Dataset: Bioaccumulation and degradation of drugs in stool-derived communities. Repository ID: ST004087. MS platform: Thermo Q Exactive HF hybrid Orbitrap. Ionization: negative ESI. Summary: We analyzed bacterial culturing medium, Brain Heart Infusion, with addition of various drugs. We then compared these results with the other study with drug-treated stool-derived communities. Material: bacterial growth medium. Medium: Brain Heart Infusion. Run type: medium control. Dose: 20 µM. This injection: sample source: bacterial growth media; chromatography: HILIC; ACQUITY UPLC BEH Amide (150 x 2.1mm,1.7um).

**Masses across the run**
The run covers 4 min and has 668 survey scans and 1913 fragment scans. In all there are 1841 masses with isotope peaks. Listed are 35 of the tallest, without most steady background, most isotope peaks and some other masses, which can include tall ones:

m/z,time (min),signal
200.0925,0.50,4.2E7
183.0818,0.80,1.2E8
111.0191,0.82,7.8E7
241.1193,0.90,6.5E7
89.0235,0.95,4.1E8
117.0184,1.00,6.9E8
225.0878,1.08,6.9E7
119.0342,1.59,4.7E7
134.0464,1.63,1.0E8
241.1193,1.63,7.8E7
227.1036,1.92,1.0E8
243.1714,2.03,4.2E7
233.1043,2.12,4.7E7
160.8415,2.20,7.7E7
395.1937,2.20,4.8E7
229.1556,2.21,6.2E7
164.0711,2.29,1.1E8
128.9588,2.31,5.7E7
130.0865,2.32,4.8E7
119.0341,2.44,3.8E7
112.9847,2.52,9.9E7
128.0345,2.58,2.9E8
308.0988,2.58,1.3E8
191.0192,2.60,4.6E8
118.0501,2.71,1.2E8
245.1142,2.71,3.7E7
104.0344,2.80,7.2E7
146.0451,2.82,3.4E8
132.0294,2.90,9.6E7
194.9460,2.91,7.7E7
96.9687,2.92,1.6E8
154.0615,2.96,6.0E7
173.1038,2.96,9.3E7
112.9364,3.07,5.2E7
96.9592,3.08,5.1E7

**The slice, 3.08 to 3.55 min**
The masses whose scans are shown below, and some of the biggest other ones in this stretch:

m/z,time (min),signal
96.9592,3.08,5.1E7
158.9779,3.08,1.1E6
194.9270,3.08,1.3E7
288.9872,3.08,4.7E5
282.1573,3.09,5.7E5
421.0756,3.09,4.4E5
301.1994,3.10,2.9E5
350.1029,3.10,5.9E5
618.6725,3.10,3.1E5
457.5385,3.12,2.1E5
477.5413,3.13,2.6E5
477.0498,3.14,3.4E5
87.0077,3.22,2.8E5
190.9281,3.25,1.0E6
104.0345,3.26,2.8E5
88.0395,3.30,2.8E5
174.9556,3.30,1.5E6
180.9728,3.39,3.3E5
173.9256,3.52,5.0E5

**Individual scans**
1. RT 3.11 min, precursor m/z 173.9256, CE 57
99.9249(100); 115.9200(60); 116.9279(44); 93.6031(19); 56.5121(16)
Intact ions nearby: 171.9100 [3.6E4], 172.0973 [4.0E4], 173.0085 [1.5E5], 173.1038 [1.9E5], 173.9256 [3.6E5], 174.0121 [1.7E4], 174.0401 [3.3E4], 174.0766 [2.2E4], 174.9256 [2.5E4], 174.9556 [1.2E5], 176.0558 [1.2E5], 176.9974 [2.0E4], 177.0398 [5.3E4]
Reads as metal adduct ion. Estimated probability 0.86.

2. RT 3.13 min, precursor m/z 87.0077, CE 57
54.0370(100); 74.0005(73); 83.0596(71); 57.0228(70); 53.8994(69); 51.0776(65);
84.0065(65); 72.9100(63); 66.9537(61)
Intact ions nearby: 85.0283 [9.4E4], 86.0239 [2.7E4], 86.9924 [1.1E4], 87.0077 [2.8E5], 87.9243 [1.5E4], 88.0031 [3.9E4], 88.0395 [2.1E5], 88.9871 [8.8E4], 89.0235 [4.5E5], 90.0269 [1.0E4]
Composition C3H3O3-; not identified further. Another ion of the same compound would help confirm this. Much of the strong signal is not assigned to this ion.

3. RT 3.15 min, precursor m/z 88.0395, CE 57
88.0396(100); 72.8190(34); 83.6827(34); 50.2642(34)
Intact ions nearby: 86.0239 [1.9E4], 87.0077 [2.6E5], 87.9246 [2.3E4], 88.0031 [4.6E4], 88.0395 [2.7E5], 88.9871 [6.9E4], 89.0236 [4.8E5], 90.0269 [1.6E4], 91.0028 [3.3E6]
Tentative composition C3H6NO2-. Possibly formed in the source. Much of the strong signal is not assigned to this ion.

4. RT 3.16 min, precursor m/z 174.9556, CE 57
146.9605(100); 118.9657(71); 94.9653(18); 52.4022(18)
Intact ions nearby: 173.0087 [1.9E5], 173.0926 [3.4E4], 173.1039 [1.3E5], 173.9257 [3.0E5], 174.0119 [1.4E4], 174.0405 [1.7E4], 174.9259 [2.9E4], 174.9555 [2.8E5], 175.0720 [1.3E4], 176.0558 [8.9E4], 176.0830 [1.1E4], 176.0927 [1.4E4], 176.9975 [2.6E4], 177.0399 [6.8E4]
Reads as calcium adduct ion (CaC3H3O6-). Estimated probability 0.89.

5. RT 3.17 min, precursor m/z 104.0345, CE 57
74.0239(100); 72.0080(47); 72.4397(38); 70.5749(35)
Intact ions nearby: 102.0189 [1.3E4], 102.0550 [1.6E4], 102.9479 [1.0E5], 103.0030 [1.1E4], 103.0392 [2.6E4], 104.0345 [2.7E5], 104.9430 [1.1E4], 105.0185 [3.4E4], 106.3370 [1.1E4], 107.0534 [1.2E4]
Likely SERINE, NC(CO)C(=O)O (C3H7NO3, [M-H]-). Estimated probability 0.86. Likely class: Carboxylic acids and derivatives. This scan alone may not settle the call.
Structure candidates for C3H7NO3 [M-H]-, most likely first: SERINE, NC(CO)C(=O)O, p=86% | not listed, p=14%
Annotated peaks: 74.0239 = C2H4NO2- glycinate | 72.0080 = C2H2NO2- (CH4O lost)

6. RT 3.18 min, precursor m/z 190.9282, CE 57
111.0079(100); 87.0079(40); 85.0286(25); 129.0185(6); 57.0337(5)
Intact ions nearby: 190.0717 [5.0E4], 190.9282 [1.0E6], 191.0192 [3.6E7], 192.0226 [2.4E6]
Reads as inorganic or metal-containing ion. This scan alone may not settle the call. Estimated probability 0.78. The spectrum may be mixed.

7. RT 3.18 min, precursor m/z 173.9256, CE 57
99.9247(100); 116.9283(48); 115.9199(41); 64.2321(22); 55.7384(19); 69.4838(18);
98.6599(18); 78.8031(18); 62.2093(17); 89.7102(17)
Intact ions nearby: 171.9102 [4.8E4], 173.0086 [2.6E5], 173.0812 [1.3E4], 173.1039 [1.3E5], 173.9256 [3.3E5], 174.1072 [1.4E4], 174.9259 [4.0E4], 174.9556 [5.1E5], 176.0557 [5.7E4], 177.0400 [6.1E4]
Reads as metal adduct ion. Estimated probability 0.86.

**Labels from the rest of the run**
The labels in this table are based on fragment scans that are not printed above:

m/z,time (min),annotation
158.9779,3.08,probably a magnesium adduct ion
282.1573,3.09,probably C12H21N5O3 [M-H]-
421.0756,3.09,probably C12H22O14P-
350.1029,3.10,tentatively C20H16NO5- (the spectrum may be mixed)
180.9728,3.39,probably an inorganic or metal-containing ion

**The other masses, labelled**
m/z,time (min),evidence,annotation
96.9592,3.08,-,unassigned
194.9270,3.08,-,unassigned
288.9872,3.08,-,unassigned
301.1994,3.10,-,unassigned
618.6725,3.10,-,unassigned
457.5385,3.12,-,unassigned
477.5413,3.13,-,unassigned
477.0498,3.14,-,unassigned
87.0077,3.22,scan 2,probably C3H3O3- (the spectrum may be mixed)
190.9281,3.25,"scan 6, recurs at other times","probably an inorganic or metal-containing ion (perhaps background, or a peak's tail)"
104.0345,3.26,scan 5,"likely SERINE, C3H7NO3 [M-H]-"
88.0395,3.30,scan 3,tentatively C3H6NO2- (the spectrum may be mixed)
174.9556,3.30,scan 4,probably a calcium adduct ion
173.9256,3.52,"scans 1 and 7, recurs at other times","probably a metal adduct ion (perhaps background, or a peak's tail)"